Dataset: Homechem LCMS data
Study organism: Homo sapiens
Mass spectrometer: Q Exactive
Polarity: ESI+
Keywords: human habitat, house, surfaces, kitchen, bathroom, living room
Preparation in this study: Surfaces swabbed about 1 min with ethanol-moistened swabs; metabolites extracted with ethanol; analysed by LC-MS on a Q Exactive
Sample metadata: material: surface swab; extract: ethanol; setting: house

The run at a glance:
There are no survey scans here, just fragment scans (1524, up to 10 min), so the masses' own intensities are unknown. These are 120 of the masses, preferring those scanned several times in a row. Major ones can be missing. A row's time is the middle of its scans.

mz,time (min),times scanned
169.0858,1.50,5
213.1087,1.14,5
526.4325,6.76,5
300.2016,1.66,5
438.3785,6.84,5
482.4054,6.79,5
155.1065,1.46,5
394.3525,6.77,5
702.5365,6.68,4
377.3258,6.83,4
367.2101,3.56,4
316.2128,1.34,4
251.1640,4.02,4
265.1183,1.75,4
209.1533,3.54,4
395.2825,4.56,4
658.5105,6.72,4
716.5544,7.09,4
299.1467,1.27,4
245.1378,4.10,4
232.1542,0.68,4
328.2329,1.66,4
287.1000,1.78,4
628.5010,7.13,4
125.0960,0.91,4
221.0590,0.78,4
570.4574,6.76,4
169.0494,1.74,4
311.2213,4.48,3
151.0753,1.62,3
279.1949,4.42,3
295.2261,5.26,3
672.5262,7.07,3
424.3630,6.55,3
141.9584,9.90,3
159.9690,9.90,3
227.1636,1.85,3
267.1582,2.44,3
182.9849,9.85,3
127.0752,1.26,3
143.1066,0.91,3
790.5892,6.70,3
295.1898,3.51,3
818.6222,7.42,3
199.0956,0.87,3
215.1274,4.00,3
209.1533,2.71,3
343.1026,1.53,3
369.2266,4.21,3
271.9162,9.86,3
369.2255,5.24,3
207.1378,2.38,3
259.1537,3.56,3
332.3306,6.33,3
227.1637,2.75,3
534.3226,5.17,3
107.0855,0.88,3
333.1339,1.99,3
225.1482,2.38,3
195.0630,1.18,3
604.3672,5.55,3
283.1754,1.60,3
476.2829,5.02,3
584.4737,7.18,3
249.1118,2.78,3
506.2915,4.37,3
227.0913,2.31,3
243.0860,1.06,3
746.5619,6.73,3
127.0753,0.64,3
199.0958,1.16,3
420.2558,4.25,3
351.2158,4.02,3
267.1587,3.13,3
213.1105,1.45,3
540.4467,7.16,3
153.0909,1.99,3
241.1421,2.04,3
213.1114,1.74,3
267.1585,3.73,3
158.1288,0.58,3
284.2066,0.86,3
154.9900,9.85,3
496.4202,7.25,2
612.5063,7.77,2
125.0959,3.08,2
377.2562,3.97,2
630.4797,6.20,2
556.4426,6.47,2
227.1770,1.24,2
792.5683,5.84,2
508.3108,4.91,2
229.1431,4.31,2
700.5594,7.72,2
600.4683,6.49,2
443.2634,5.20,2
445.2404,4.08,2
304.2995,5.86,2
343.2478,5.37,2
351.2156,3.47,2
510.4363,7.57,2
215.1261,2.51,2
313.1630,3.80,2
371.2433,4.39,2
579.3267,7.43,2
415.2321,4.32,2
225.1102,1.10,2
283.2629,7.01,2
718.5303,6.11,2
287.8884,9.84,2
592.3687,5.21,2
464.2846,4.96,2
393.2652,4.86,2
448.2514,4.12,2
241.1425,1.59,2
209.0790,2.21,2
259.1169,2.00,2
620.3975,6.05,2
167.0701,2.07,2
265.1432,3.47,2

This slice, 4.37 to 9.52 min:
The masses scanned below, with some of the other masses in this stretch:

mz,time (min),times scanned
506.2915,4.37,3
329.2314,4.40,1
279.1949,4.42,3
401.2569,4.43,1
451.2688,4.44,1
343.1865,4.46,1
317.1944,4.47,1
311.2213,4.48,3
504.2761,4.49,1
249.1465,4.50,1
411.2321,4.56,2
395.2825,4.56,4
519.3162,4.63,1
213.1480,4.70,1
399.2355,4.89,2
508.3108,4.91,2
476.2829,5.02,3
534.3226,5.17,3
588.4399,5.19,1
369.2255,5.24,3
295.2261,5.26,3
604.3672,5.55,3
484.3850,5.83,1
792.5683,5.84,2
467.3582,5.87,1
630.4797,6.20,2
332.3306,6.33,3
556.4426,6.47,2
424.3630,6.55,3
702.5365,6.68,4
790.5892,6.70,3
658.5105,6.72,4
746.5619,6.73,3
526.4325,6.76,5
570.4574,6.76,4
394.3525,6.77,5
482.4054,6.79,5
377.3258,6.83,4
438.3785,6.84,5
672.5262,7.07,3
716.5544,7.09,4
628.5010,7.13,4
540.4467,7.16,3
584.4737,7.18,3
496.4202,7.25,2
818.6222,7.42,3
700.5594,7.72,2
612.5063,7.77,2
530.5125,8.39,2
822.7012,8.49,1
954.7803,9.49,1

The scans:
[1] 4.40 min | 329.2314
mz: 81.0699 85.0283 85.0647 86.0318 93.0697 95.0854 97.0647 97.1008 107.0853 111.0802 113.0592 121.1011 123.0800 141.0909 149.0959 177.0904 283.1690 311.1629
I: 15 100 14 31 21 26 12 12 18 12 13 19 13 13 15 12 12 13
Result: Tentative composition C18H33O5+.
Ranked candidates for C18H32O5 [M+H]+: CCCCCC1CCCCCC(O)CC(O)C(O)C=CC(=O)O1: 0.12; CC(C)=CCC(O)C(C)CCCC1(C)COC(CC(=O)O)CO1: 0.06; something else: 0.82
Peak assignments: 81.0699 = C6H9+; 85.0283 = C4H5O2+; 85.0647 = C5H9O+; 93.0697 = C7H9+; 95.0854 = C7H11+; 97.0647 = C6H9O+; 97.1008 = C7H13+; 107.0853 = C8H11+; 111.0802 = C7H11O+; 113.0592 = C6H9O2+; 121.1011 = C9H13+; 123.0800 = C8H11O+; 141.0909 = C8H13O2+ loss of C10H20O3; 149.0959 = C10H13O+; 177.0904 = C11H13O2+

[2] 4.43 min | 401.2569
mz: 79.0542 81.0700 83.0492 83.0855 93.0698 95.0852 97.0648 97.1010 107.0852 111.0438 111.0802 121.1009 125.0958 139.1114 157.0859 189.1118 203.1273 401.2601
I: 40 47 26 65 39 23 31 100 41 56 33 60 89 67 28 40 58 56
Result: Low-mass fragments fit 157.0859 C8H13O3+, 125.0958 C8H13O+, 121.1009 C9H13+, 111.0802 C7H11O+, 111.0438 C6H7O2+, 107.0852 C8H11+, 97.1010 C7H13+, 97.0648 C6H9O+, 95.0852 C7H11+, 93.0698 C7H9+, 83.0855 C6H11+, 83.0492 C5H7O+, 81.0700 C6H9+, 79.0542 C6H7+. Formula candidates: C20H38N2O4P+, score 0.08. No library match.

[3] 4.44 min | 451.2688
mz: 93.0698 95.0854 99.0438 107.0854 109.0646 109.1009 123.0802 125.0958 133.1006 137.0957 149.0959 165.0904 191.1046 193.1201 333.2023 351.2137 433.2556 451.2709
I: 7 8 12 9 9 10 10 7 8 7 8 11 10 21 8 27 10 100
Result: Low-mass fragments fit 149.0959 C10H13O+, 133.1006 C10H13+, 125.0958 C8H13O+, 123.0802 C8H11O+, 109.1009 C8H13+, 109.0646 C7H9O+, 107.0854 C8H11+, 99.0438 C5H7O2+, 95.0854 C7H11+, 93.0698 C7H9+. No confident formula. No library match.

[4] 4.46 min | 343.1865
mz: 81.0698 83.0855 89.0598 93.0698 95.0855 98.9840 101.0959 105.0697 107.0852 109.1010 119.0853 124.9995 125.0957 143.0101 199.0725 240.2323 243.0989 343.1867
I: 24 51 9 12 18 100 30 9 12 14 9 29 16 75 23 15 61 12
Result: [M+H]+ of C14H31O7P; best candidate, uncertain: bis(2-butoxyethyl) 2-hydroxyethyl phosphate, CCCCOCCOP(=O)(OCCO)OCCOCCCC. Likely class: Organic phosphoric acids and derivatives.
Ranked candidates for C14H31O7P [M+H]+: bis(2-butoxyethyl) 2-hydroxyethyl phosphate, CCCCOCCOP(=O)(OCCO)OCCOCCCC: 0.59; CCCCOCCOCCOP(=O)(O)OCCOCCCC (in silico): 0.05; something else: 0.36
Peak assignments: 81.0698 = C6H9+; 83.0855 = C6H11+; 89.0598 = C4H9O2+; 93.0698 = C7H9+; 95.0855 = C7H11+; 98.9840 = H4O4P+; 101.0959 = C6H13O+; 105.0697 = C8H9+; 107.0852 = C8H11+; 109.1010 = C8H13+; 119.0853 = C9H11+; 124.9995 = C2H6O4P+; 125.0957 = C8H13O+; 143.0101 = C2H8O5P+; 199.0725 = C6H16O5P+ loss of C8H16O2; 243.0989 = C8H20O6P+ loss of C6H12O; 343.1867 = C14H32O7P+ precursor

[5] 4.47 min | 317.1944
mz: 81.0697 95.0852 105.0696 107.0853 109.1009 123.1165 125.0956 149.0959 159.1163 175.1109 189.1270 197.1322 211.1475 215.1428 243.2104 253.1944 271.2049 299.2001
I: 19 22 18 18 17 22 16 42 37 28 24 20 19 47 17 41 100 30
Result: Tentative composition C16H29O6+. A better scan would help confirm this.
Peak assignments: 81.0697 = C6H9+; 95.0852 = C7H11+; 105.0696 = C8H9+; 107.0853 = C8H11+; 109.1009 = C8H13+; 123.1165 = C9H15+ loss of C7H14O6; 125.0956 = C8H13O+ loss of C8H16O5; 149.0959 = C10H13O+; 159.1163 = C12H15+; 189.1270 = C13H17O+; 197.1322 = C15H17+; 215.1428 = C15H19O+

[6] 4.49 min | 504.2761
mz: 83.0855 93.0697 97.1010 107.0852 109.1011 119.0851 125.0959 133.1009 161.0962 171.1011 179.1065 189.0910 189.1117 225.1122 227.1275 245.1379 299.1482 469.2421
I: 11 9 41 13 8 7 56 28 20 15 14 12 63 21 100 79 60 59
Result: Low-mass fragments fit 133.1009 C10H13+, 125.0959 C8H13O+, 119.0851 C9H11+, 109.1011 C8H13+, 107.0852 C8H11+, 97.1010 C7H13+, 93.0697 C7H9+, 83.0855 C6H11+. Formula candidates: C28H42NO5S+, score 0.24. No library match.

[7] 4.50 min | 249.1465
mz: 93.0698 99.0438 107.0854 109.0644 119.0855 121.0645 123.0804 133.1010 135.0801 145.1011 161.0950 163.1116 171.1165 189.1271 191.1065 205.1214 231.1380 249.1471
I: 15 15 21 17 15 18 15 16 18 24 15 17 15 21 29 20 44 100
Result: The ion is C13H22NaO3+. Another ion of the same compound would help confirm this.
Peak assignments: 93.0698 = C7H9+ loss of C6H13NaO3; 99.0438 = C5H7O2+ loss of C8H15NaO; 107.0854 = C8H11+ loss of C5H11NaO3; 109.0644 = C7H9O+ loss of C6H13NaO2; 119.0855 = C9H11+; 121.0645 = C8H9O+; 123.0804 = C8H11O+ loss of C5H11NaO2; 133.1010 = C10H13+; 135.0801 = C9H11O+; 145.1011 = C11H13+; 161.0950 = C11H13O+; 163.1116 = C11H15O+; 171.1165 = C13H15+; 189.1271 = C13H17O+; 249.1471 = C13H22NaO3+ precursor

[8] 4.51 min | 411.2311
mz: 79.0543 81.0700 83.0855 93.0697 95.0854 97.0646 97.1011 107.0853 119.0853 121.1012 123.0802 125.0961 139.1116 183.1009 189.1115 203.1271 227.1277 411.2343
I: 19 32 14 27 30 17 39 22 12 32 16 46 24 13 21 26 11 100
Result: Low-mass fragments fit 139.1116 C9H15O+, 125.0961 C8H13O+, 123.0802 C8H11O+, 121.1012 C9H13+, 119.0853 C9H11+, 107.0853 C8H11+, 97.1011 C7H13+, 97.0646 C6H9O+, 95.0854 C7H11+, 93.0697 C7H9+, 83.0855 C6H11+, 81.0700 C6H9+, 79.0543 C6H7+. No confident formula. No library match.

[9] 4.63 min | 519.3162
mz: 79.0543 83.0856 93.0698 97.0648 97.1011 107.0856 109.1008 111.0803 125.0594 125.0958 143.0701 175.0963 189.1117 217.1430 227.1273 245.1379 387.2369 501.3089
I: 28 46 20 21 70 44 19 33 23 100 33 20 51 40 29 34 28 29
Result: Ion C26H47O10+; neutral C26H46O10, RDBE 4; structure open.
Peak assignments: 79.0543 = C6H7+; 83.0856 = C6H11+; 93.0698 = C7H9+; 97.0648 = C6H9O+; 97.1011 = C7H13+; 107.0856 = C8H11+; 109.1008 = C8H13+; 111.0803 = C7H11O+; 125.0594 = C7H9O2+; 125.0958 = C8H13O+; 143.0701 = C7H11O3+; 175.0963 = C8H15O4+; 189.1117 = C9H17O4+; 217.1430 = C11H21O4+; 227.1273 = C12H19O4+; 245.1379 = C12H21O5+; 387.2369 = C20H35O7+ loss of C6H12O3

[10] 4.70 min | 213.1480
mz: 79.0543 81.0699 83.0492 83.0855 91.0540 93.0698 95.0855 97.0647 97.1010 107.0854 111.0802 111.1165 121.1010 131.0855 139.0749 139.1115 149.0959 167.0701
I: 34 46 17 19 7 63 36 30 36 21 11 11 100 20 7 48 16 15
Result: Level 3: related to the [M+H-H2O]+ ion of 10-Methoxy-10-oxodecanoic acid, COC(=O)CCCCCCCCC(=O)O, with +CH2 (+14.0157 Da). Ion formula C12H21O3+. Treat the relationship as a lead only.
Peak assignments: 79.0543 = C6H7+ loss of C6H14O3; 81.0699 = C6H9+ loss of C6H12O3; 83.0492 = C5H7O+ loss of C7H14O2; 83.0855 = C6H11+ loss of C6H10O3; 91.0540 = C7H7+; 93.0698 = C7H9+ loss of C5H12O3; 95.0855 = C7H11+ loss of C5H10O3; 97.0647 = C6H9O+ loss of C6H12O2; 97.1010 = C7H13+ loss of C5H8O3; 107.0854 = C8H11+ loss of C4H10O3; 111.0802 = C7H11O+ loss of C5H10O2; 111.1165 = C8H15+ loss of C4H6O3; 121.1010 = C9H13+ loss of C3H8O3; 131.0855 = C10H11+; 139.1115 = C9H15O+ loss of C3H6O2; 149.0959 = C10H13O+

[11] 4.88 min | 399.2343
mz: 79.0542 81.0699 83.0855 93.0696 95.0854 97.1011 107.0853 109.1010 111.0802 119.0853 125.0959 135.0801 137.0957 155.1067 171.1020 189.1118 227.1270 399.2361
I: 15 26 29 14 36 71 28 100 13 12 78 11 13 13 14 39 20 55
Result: Low-mass fragments fit 171.1020 C9H15O3+, 155.1067 C9H15O2+, 137.0957 C9H13O+, 135.0801 C9H11O+, 125.0959 C8H13O+, 119.0853 C9H11+, 111.0802 C7H11O+, 109.1010 C8H13+, 107.0853 C8H11+, 97.1011 C7H13+, 95.0854 C7H11+, 93.0696 C7H9+, 83.0855 C6H11+, 81.0699 C6H9+, 79.0542 C6H7+. Formula candidates: C19H36NaO7+, score 0.21. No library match.

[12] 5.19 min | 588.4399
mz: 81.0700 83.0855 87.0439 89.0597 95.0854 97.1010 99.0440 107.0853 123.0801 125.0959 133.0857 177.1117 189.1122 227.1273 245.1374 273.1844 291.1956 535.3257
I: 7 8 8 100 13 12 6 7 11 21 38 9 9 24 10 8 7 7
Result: Low-mass fragments fit 133.0857 C6H13O3+, 125.0959 C8H13O+, 123.0801 C8H11O+, 107.0853 C8H11+, 99.0440 C5H7O2+, 97.1010 C7H13+, 95.0854 C7H11+, 89.0597 C4H9O2+, 87.0439 C4H7O2+, 83.0855 C6H11+, 81.0700 C6H9+. No confident formula. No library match.

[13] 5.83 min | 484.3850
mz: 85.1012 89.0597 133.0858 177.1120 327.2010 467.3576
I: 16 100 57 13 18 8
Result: Tentatively CCCCCCCCCCOCCOCCOCCOCCOCCOCCOCCO or a related isomer (C24H50O8, [M+NH4]+).
Peak assignments: 85.1012 = C6H13+; 89.0597 = C4H9O2+; 133.0858 = C6H13O3+; 177.1120 = C8H17O4+; 327.2010 = C14H31O8+ loss of C10H23N; 467.3576 = C24H51O8+ loss of NH3

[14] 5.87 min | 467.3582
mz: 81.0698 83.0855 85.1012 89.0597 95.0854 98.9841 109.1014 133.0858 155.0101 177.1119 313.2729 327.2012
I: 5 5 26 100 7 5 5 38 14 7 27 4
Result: Elutes with scan 13, and together they fit one molecule, C24H50O8, as [M+NH4]+ there and [M+H]+ here. That would make the ion C24H51O8+.
Peak assignments: 81.0698 = C6H9+; 83.0855 = C6H11+; 85.1012 = C6H13+; 89.0597 = C4H9O2+; 95.0854 = C7H11+; 109.1014 = C8H13+; 133.0858 = C6H13O3+; 177.1119 = C8H17O4+; 327.2012 = C14H31O8+ loss of C10H20

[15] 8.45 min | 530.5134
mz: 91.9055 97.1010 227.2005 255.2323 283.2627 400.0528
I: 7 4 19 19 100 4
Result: Formula candidates: C32H68NO4+, score 0.87. Assuming C32H68NO4+: assigned ions: 283.2627 C18H35O2+, 255.2323 C16H31O2+, 227.2005 C14H27O2+, 97.1010 C7H13+. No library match.

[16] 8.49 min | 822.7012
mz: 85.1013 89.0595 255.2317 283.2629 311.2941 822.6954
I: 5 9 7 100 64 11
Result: Low-mass fragments fit 89.0595 C4H9O2+, 85.1013 C6H13+. No confident formula. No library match.

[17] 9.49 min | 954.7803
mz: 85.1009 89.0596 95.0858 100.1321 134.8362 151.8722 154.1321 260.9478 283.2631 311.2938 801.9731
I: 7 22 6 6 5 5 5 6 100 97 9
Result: Low-mass fragments fit 95.0858 C7H11+, 89.0596 C4H9O2+, 85.1009 C6H13+. No confident formula. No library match.

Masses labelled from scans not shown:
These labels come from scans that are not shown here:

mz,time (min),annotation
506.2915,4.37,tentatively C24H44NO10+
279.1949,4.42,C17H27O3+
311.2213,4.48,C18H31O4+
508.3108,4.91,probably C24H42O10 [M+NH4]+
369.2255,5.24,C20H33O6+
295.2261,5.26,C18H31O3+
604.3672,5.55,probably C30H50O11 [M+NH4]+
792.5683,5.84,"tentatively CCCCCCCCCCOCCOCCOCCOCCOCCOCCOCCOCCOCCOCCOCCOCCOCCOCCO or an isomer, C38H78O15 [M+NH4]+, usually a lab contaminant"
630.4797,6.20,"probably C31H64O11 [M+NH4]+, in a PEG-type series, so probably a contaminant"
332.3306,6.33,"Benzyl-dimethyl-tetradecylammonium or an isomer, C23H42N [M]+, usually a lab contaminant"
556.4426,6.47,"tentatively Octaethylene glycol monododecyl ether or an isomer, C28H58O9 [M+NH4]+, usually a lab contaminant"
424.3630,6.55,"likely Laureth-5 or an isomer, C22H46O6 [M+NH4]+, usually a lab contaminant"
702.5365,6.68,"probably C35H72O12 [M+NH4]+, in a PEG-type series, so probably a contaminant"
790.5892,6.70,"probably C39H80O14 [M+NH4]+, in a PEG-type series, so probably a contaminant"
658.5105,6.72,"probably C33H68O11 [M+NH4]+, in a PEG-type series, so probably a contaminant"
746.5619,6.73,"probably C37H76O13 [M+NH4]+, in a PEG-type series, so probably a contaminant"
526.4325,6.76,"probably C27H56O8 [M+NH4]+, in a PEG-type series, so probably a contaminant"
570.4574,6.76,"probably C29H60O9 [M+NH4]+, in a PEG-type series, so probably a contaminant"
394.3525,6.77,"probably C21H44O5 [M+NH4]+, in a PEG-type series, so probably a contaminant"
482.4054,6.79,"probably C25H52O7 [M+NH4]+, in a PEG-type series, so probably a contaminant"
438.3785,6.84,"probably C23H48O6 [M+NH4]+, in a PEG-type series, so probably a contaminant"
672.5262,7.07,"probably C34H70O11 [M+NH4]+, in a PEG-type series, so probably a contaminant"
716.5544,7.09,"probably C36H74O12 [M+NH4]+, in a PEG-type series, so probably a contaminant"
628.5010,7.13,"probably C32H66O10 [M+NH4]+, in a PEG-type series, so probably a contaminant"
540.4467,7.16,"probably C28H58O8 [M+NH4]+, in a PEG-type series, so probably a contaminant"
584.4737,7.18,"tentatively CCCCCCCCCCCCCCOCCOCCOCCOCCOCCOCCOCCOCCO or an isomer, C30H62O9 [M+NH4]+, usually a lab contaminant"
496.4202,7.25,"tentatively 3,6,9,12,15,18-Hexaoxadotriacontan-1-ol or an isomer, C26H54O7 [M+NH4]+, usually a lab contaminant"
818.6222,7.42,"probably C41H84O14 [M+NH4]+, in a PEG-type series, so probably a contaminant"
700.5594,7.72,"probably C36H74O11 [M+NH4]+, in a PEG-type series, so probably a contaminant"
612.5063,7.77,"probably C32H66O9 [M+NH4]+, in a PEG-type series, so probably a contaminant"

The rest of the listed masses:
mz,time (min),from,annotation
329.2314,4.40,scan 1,tentatively C18H33O5+
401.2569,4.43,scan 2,not assigned
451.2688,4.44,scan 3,not assigned
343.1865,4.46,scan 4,"tentatively bis(2-butoxyethyl) 2-hydroxyethyl phosphate, C14H31O7P [M+H]+, usually a lab contaminant"
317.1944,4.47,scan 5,tentatively C16H29O6+
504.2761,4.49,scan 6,not assigned
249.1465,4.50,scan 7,probably C13H22NaO3+
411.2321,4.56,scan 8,not assigned
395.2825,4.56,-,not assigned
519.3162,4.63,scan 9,C26H47O10+
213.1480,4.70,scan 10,C12H21O3+
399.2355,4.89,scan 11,not assigned
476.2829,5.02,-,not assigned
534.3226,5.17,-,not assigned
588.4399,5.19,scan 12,not assigned
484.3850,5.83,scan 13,"tentatively CCCCCCCCCCOCCOCCOCCOCCOCCOCCOCCO or an isomer, C24H50O8 [M+NH4]+, usually a lab contaminant"
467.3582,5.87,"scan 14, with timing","probably [M+H]+ of the molecule that gives 484.3850 (tentatively CCCCCCCCCCOCCOCCOCCOCCOCCOCCOCCO or an isomer), usually a lab contaminant"
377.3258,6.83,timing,"probably [M+H]+ of the molecule that gives 394.3525 (C21H44O5), in a PEG-type series, so probably a contaminant"
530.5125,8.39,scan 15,not assigned
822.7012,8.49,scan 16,not assigned
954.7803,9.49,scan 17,not assigned

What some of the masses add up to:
- At 5.83 min, 2 masses probably come from one molecule, tentatively CCCCCCCCCCOCCOCCOCCOCCOCCOCCOCCO or an isomer (C24H50O8), usually a lab contaminant: 484.3850 [M+NH4]+ and 467.3582 [M+H]+.
- At 6.77 min, 2 masses probably come from one molecule, C21H44O5, in a PEG-type series, so probably a contaminant: 394.3525 [M+NH4]+ and 377.3258 [M+H]+.